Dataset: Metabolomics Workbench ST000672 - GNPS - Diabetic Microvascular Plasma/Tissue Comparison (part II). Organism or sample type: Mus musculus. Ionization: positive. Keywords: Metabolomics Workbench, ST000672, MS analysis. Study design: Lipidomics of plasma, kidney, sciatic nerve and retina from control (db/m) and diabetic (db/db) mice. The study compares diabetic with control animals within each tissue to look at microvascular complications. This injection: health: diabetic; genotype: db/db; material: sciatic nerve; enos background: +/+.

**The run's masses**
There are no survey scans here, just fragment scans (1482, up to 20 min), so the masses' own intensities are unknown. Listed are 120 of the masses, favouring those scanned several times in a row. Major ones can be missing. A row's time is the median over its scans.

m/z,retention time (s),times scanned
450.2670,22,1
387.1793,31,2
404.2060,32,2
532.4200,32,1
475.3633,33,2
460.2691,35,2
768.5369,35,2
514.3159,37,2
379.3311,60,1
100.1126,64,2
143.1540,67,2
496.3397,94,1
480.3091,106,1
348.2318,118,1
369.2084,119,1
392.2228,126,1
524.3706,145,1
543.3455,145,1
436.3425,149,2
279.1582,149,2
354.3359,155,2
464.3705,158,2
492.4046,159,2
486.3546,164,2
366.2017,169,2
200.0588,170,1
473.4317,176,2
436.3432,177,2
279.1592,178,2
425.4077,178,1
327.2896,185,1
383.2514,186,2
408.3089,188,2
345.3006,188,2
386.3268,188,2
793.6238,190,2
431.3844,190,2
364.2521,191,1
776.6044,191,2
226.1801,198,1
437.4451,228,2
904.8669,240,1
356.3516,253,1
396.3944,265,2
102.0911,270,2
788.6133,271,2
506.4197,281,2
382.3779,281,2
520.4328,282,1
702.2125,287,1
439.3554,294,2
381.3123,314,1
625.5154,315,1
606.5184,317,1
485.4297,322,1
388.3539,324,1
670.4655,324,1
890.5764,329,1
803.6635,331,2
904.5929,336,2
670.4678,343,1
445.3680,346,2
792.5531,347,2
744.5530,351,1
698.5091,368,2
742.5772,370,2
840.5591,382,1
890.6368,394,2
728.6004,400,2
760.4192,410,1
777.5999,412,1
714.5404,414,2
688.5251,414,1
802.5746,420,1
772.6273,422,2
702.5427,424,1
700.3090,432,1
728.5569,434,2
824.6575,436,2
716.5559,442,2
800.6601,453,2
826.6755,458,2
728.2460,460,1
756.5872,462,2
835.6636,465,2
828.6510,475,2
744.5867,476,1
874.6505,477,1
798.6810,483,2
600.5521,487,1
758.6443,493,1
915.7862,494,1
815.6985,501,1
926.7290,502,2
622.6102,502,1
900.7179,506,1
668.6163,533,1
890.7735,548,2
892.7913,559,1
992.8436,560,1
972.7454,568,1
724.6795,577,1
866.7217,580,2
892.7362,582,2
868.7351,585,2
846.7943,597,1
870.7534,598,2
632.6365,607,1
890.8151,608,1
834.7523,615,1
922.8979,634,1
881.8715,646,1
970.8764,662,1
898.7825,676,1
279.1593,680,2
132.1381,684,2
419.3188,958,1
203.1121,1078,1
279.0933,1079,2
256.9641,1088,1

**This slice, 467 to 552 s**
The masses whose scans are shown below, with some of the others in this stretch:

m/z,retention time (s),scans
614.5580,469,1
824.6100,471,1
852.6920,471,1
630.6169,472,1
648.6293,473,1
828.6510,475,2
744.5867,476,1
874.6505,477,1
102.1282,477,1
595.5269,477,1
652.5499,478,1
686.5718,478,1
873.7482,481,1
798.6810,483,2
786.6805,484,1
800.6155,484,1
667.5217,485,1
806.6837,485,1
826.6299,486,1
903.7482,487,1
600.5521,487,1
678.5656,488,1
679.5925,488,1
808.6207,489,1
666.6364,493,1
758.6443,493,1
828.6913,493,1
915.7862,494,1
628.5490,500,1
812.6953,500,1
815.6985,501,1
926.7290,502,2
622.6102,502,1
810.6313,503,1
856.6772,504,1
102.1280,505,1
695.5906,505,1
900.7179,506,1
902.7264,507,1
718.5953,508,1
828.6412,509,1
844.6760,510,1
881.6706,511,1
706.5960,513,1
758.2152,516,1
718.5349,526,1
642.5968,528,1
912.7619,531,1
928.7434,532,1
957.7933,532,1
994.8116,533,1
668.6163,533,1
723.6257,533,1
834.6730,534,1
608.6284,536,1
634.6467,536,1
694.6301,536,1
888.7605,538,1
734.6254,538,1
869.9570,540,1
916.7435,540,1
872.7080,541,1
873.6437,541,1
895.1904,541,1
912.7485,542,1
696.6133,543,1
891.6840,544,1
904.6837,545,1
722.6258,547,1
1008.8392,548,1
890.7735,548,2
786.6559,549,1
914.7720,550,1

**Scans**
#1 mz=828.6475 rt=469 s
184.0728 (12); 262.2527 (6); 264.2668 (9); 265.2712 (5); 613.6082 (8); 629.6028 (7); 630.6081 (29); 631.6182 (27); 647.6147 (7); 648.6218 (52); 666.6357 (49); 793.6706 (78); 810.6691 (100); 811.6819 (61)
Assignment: Best ion formula, uncertain: C47H91NO8P+. A better scan would help confirm this.

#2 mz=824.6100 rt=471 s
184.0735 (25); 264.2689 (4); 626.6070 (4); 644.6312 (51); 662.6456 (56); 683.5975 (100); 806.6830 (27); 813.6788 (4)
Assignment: Best ion formula, uncertain: C47H87NO8P+. Confidence 0.62.
Fragment ions:
  m/z 683.5975 C45H79O4+
  m/z 662.6456 C43H84NO3+
  m/z 644.6312 C43H82NO2+
  m/z 626.6070 C39H80NO4+
  m/z 264.2689 C18H34N+
  m/z 184.0735 C5H15NO4P+

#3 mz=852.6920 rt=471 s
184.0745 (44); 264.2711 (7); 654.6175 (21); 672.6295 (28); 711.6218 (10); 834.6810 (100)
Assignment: Losses from the precursor: H2O to 834.6810, C6H12O6 to 672.6295. No formula scored well. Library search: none.

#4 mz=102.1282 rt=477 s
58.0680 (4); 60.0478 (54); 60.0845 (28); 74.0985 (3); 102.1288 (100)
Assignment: Best ion formula, uncertain: C6H16N+.

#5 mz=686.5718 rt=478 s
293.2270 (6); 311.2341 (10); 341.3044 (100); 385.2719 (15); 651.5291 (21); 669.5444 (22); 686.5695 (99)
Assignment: Best ion formula, uncertain: C43H76NO5+.
Fragment ions:
  m/z 686.5695 C43H76NO5+ (precursor)
  m/z 669.5444 C43H73O5+ loss of NH3
  m/z 385.2719 C25H37O3+
  m/z 341.3044 C21H41O3+
  m/z 293.2270 C22H29+

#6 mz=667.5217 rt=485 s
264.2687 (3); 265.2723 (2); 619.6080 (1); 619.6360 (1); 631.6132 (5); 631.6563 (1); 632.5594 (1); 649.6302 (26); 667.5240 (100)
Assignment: Reads as inorganic or metal-containing ion. Confidence 0.80.

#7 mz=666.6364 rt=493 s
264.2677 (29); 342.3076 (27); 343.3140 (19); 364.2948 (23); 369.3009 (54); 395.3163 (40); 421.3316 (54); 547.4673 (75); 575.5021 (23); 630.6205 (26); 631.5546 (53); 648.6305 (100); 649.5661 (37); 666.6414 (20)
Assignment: C42H84NO4+; most likely C42H83NO4 as [M+H]+. No structure assigned.

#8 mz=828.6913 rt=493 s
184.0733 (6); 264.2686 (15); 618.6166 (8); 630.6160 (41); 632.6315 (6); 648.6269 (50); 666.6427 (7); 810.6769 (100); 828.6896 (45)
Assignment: Composition C48H94NO9+; not identified further. Confidence 1.00.
Fragment ions:
  m/z 828.6896 C48H94NO9+ (precursor)
  m/z 666.6427 C42H84NO4+
  m/z 648.6269 C42H82NO3+
  m/z 632.6315 C42H82NO2+
  m/z 630.6160 C42H80NO2+
  m/z 618.6166 C41H80NO2+
  m/z 264.2686 C18H34N+

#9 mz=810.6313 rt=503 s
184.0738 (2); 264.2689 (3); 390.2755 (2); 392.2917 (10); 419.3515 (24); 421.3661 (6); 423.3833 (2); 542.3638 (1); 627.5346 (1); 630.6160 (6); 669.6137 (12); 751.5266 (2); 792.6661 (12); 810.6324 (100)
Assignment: Best ion formula, uncertain: C47H89NO7P+. A better scan would help confirm this. Confidence 0.73.
Fragment ions:
  m/z 810.6324 C47H89NO7P+ (precursor)
  m/z 630.6160 C42H80NO2+
  m/z 627.5346 C41H71O4+
  m/z 542.3638 C29H53NO6P+
  m/z 423.3833 C27H51O3+
  m/z 421.3661 C27H49O3+
  m/z 419.3515 C27H47O3+
  m/z 392.2917 C20H43NO4P+
  m/z 390.2755 C20H41NO4P+
  m/z 264.2689 C18H34N+
  m/z 184.0738 C5H15NO4P+

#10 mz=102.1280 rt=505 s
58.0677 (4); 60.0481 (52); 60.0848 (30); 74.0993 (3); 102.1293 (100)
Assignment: Best ion formula, uncertain: C6H16N+.

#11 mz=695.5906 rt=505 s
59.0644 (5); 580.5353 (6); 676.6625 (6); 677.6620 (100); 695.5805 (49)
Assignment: Reads as inorganic or metal-containing ion. Confidence 0.80.

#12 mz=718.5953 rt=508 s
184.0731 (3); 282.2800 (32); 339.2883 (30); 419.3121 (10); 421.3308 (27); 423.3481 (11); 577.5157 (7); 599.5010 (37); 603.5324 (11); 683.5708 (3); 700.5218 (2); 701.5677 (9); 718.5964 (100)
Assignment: Best ion formula, uncertain: C44H80NO6+. Confidence 0.84.
Fragment ions:
  m/z 718.5964 C44H80NO6+ (precursor)
  m/z 701.5677 C44H77O6+ loss of NH3
  m/z 603.5324 C39H71O4+
  m/z 599.5010 C39H67O4+
  m/z 423.3481 C26H47O4+
  m/z 421.3308 C26H45O4+
  m/z 339.2883 C21H39O3+
  m/z 282.2800 C18H36NO+

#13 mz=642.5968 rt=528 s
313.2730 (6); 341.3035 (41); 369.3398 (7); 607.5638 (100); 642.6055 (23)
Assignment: Best ion formula, uncertain: C39H80NO5+.
Fragment ions:
  m/z 642.6055 C39H80NO5+ (precursor)
  m/z 607.5638 C39H75O4+ loss of H2O + NH3
  m/z 341.3035 C21H41O3+
  m/z 313.2730 C19H37O3+

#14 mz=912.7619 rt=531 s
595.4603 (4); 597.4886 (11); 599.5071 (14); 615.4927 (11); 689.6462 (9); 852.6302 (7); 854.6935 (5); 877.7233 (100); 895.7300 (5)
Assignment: Best ion formula, uncertain: C57H102NO7+.
Fragment ions:
  m/z 877.7233 C57H97O6+ loss of H2O + NH3
  m/z 854.6935 C53H92NO7+ loss of C4H10
  m/z 689.6462 C45H85O4+
  m/z 599.5071 C39H67O4+
  m/z 597.4886 C39H65O4+

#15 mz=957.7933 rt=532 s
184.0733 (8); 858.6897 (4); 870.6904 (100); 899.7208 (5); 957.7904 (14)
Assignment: Best ion formula, uncertain: C55H110N2O8P+.
Fragment ions:
  m/z 957.7904 C55H110N2O8P+ (precursor)
  m/z 899.7208 C51H100N2O8P+ loss of C4H10
  m/z 870.6904 C50H97NO8P+ loss of C5H13N
  m/z 184.0733 C5H15NO4P+

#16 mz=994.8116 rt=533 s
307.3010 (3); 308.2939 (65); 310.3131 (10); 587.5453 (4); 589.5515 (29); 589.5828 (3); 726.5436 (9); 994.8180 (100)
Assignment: C59H113NO8P+; most likely C59H112NO8P as [M+H]+. No structure assigned. Confidence 0.85. Likely class: Glycerophospholipids.
Fragment ions:
  m/z 994.8180 C59H113NO8P+ (precursor)
  m/z 726.5436 C41H77NO7P+
  m/z 308.2939 C20H38NO+
  m/z 307.3010 C21H39O+

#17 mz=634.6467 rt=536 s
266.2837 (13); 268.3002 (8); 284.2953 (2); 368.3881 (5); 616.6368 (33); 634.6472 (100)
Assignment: Composition C42H84NO2+; not identified further. Confidence 1.00.
Fragment ions:
  m/z 634.6472 C42H84NO2+ (precursor)
  m/z 616.6368 C42H82NO+ loss of H2O
  m/z 368.3881 C24H50NO+
  m/z 284.2953 C18H38NO+
  m/z 268.3002 C18H38N+
  m/z 266.2837 C18H36N+

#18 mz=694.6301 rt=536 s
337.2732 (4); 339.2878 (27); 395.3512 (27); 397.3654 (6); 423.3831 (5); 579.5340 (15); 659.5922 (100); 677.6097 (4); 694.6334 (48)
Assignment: DG 18:1_22:1, C43H80O5, [M+NH4]+; diacylglycerol by its class-specific fragments.
Fragment ions:
  m/z 694.6334 C43H84NO5+ (precursor)
  m/z 677.6097 C43H81O5+ loss of NH3
  m/z 579.5340 C37H71O4+
  m/z 423.3831 C27H51O3+
  m/z 397.3654 C25H49O3+
  m/z 395.3512 C25H47O3+
  m/z 339.2878 C21H39O3+
  m/z 337.2732 C21H37O3+

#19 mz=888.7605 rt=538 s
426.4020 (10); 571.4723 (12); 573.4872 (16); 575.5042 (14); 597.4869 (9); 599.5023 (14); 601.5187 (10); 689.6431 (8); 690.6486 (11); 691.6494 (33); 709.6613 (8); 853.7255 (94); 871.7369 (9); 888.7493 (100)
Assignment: Composition C55H102NO7+; not identified further. Confidence 0.90. Likely class: Glycerolipids.
Fragment ions:
  m/z 871.7369 C55H99O7+ loss of NH3
  m/z 853.7255 C55H97O6+ loss of H2O + NH3
  m/z 709.6613 C52H85+
  m/z 689.6431 C45H85O4+
  m/z 601.5187 C39H69O4+
  m/z 599.5023 C39H67O4+
  m/z 575.5042 C37H67O4+
  m/z 573.4872 C37H65O4+
  m/z 571.4723 C37H63O4+

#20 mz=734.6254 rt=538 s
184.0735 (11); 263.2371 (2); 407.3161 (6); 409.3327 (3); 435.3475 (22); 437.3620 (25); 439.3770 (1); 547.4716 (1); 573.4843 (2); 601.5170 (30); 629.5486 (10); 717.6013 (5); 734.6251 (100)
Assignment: Level 3: TG 42:3 | C45H80O6 | [M+NH4]+. Only the total of carbons and double bonds is known.
Fragment ions:
  m/z 734.6251 C45H84NO6+ (precursor)
  m/z 717.6013 C45H81O6+ loss of NH3
  m/z 629.5486 C41H73O4+
  m/z 601.5170 C39H69O4+
  m/z 547.4716 C35H63O4+
  m/z 439.3770 C27H51O4+
  m/z 437.3620 C27H49O4+
  m/z 435.3475 C27H47O4+
  m/z 409.3327 C25H45O4+
  m/z 407.3161 C25H43O4+
  m/z 263.2371 C18H31O+

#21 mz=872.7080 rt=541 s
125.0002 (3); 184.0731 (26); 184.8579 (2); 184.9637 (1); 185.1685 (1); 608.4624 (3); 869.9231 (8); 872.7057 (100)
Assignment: [M+H]+ of PC 42:1, C50H98NO8P (rule-based lipid annotation).
Fragment ions:
  m/z 872.7057 C50H99NO8P+ (precursor)
  m/z 608.4624 C32H67NO7P+
  m/z 184.0731 C5H15NO4P+
  m/z 125.0002 C2H6O4P+

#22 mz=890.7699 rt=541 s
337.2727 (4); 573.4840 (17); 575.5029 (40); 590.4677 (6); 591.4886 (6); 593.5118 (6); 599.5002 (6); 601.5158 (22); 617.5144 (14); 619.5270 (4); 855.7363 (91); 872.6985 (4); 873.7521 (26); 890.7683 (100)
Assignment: Best ion formula, uncertain: C55H102NO7+. What was isolated is the M+2 isotope of that ion. Confidence 0.82.

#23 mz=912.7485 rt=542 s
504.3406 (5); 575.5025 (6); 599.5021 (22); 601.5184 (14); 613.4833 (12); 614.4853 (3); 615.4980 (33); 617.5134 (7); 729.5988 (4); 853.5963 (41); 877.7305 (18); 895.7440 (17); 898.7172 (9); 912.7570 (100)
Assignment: Best ion formula, uncertain: C57H100NO7+. What was isolated is the M+2 isotope of that ion. Confidence 0.57.

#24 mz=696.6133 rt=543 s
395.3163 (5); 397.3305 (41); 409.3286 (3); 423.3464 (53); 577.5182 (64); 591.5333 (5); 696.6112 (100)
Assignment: C42H82NO6+; most likely C42H78O6 as [M+NH4]+. No structure assigned. Confidence 0.98. Likely class: Glycerolipids.
Fragment ions:
  m/z 696.6112 C42H82NO6+ (precursor)
  m/z 591.5333 C38H71O4+
  m/z 577.5182 C37H69O4+
  m/z 423.3464 C26H47O4+
  m/z 397.3305 C24H45O4+
  m/z 395.3163 C24H43O4+

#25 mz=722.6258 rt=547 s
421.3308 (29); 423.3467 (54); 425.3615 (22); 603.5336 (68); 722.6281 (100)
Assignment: C44H84NO6+; most likely C44H80O6 as [M+NH4]+. No structure assigned. Confidence 0.99.
Fragment ions:
  m/z 722.6281 C44H84NO6+ (precursor)
  m/z 603.5336 C39H71O4+
  m/z 425.3615 C26H49O4+
  m/z 423.3467 C26H47O4+
  m/z 421.3308 C26H45O4+

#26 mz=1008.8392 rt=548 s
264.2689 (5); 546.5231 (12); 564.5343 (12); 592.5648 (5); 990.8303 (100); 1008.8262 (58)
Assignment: C60H114NO10+; most likely C60H113NO10 as [M+H]+. No structure assigned. Confidence 0.98. Likely class: Sphingolipids.
Fragment ions:
  m/z 990.8303 C60H112NO9+ loss of H2O
  m/z 592.5648 C38H74NO3+
  m/z 564.5343 C36H70NO3+
  m/z 264.2689 C18H34N+
Candidates for C60H113NO10 [M+H]+, with the chance of each:
  CCCCCCC=CCCCCCCCCCC(=O)OC1C(OCC(NC(=O)C(O)CCCCCCCCCCCCCCCC)C(O)C=CCCCCCCCCCCCCC)OC(CO)C(O)C1O, p=50%
  none of these, p=50%

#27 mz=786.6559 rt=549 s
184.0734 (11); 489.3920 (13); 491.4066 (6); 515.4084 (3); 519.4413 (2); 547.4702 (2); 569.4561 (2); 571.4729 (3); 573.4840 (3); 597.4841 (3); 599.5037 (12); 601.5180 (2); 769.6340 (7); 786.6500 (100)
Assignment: Level 3: TG 46:5 | C49H84O6 | [M+NH4]+.
Fragment ions:
  m/z 769.6340 C49H85O6+ loss of NH3
  m/z 601.5180 C39H69O4+
  m/z 599.5037 C39H67O4+
  m/z 571.4729 C37H63O4+
  m/z 569.4561 C37H61O4+
  m/z 547.4702 C35H63O4+
  m/z 519.4413 C33H59O4+
  m/z 515.4084 C33H55O4+
  m/z 489.3920 C31H53O4+

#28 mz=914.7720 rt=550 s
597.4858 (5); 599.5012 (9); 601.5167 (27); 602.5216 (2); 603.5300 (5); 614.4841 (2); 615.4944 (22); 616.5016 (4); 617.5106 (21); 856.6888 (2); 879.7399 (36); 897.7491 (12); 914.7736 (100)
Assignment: C57H100O7, [M+NH4]+: TG 54:5;O or an isomer (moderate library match). Belongs to triacylglycerol.
Fragment ions:
  m/z 914.7736 C57H104NO7+ (precursor)
  m/z 879.7399 C57H99O6+ loss of H2O + NH3
  m/z 599.5012 C39H67O4+
  m/z 597.4858 C39H65O4+

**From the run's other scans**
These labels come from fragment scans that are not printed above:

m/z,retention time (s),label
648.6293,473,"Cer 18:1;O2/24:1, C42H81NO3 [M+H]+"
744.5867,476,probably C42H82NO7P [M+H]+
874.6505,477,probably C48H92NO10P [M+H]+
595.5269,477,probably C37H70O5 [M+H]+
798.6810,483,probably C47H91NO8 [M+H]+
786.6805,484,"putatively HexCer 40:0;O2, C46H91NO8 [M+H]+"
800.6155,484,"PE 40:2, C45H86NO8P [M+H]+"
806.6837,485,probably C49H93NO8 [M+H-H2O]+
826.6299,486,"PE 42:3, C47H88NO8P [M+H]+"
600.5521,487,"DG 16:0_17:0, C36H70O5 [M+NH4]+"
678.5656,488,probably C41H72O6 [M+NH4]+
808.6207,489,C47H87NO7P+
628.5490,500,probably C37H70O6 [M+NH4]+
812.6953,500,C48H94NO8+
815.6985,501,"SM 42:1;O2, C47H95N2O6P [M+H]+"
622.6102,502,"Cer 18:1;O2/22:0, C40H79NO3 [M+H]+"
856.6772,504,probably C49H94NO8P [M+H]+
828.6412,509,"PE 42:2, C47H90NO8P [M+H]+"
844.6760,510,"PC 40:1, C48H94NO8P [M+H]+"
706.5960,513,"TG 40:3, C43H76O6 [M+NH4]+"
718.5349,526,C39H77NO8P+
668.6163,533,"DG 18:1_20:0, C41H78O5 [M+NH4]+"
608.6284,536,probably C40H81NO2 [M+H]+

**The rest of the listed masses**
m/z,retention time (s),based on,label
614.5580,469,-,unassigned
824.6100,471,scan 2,tentatively C47H87NO8P+
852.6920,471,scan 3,unassigned
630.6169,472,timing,probably [M+H-H2O]+ of the molecule that gives 648.6293 (Cer 18:1;O2/24:1)
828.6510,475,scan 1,tentatively C47H91NO8P+
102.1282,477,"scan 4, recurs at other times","tentatively C6H16N+ (perhaps background, or a peak's tail)"
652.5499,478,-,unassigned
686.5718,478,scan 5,tentatively C43H76NO5+
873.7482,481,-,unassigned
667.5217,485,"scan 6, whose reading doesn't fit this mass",unassigned
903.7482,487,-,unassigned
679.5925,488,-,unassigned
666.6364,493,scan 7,probably C42H83NO4 [M+H]+
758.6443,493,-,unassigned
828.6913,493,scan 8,C48H94NO9+
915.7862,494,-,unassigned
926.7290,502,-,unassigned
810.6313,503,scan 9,tentatively C47H89NO7P+
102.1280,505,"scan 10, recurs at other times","tentatively C6H16N+ (perhaps background, or a peak's tail)"
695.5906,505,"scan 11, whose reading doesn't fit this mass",unassigned
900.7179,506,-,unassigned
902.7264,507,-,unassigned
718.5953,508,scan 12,tentatively C44H80NO6+
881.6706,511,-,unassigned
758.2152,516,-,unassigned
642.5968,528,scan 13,tentatively C39H80NO5+
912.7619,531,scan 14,tentatively C57H102NO7+
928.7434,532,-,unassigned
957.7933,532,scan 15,tentatively C55H110N2O8P+
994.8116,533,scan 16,probably C59H112NO8P [M+H]+
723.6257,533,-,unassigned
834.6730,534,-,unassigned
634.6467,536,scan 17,C42H84NO2+
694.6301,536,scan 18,"DG 18:1_22:1, C43H80O5 [M+NH4]+"
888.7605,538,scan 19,C55H102NO7+
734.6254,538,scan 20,"TG 42:3, C45H80O6 [M+NH4]+"
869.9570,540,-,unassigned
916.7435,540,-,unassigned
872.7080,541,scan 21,"PC 42:1, C50H98NO8P [M+H]+"
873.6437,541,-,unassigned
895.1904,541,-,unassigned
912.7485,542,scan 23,perhaps an isotope peak of C57H100NO7+
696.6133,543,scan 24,probably C42H78O6 [M+NH4]+
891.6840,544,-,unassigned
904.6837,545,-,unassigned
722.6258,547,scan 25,probably C44H80O6 [M+NH4]+
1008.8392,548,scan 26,probably C60H113NO10 [M+H]+
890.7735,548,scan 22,perhaps an isotope peak of C55H102NO7+
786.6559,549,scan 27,"TG 46:5, C49H84O6 [M+NH4]+"
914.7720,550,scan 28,"tentatively TG 54:5;O or an isomer, C57H100O7 [M+NH4]+"

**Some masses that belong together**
- At 473 s, 2 masses probably come from one molecule, Cer 18:1;O2/24:1 (C42H81NO3): 648.6293 [M+H]+ and 630.6169 [M+H-H2O]+.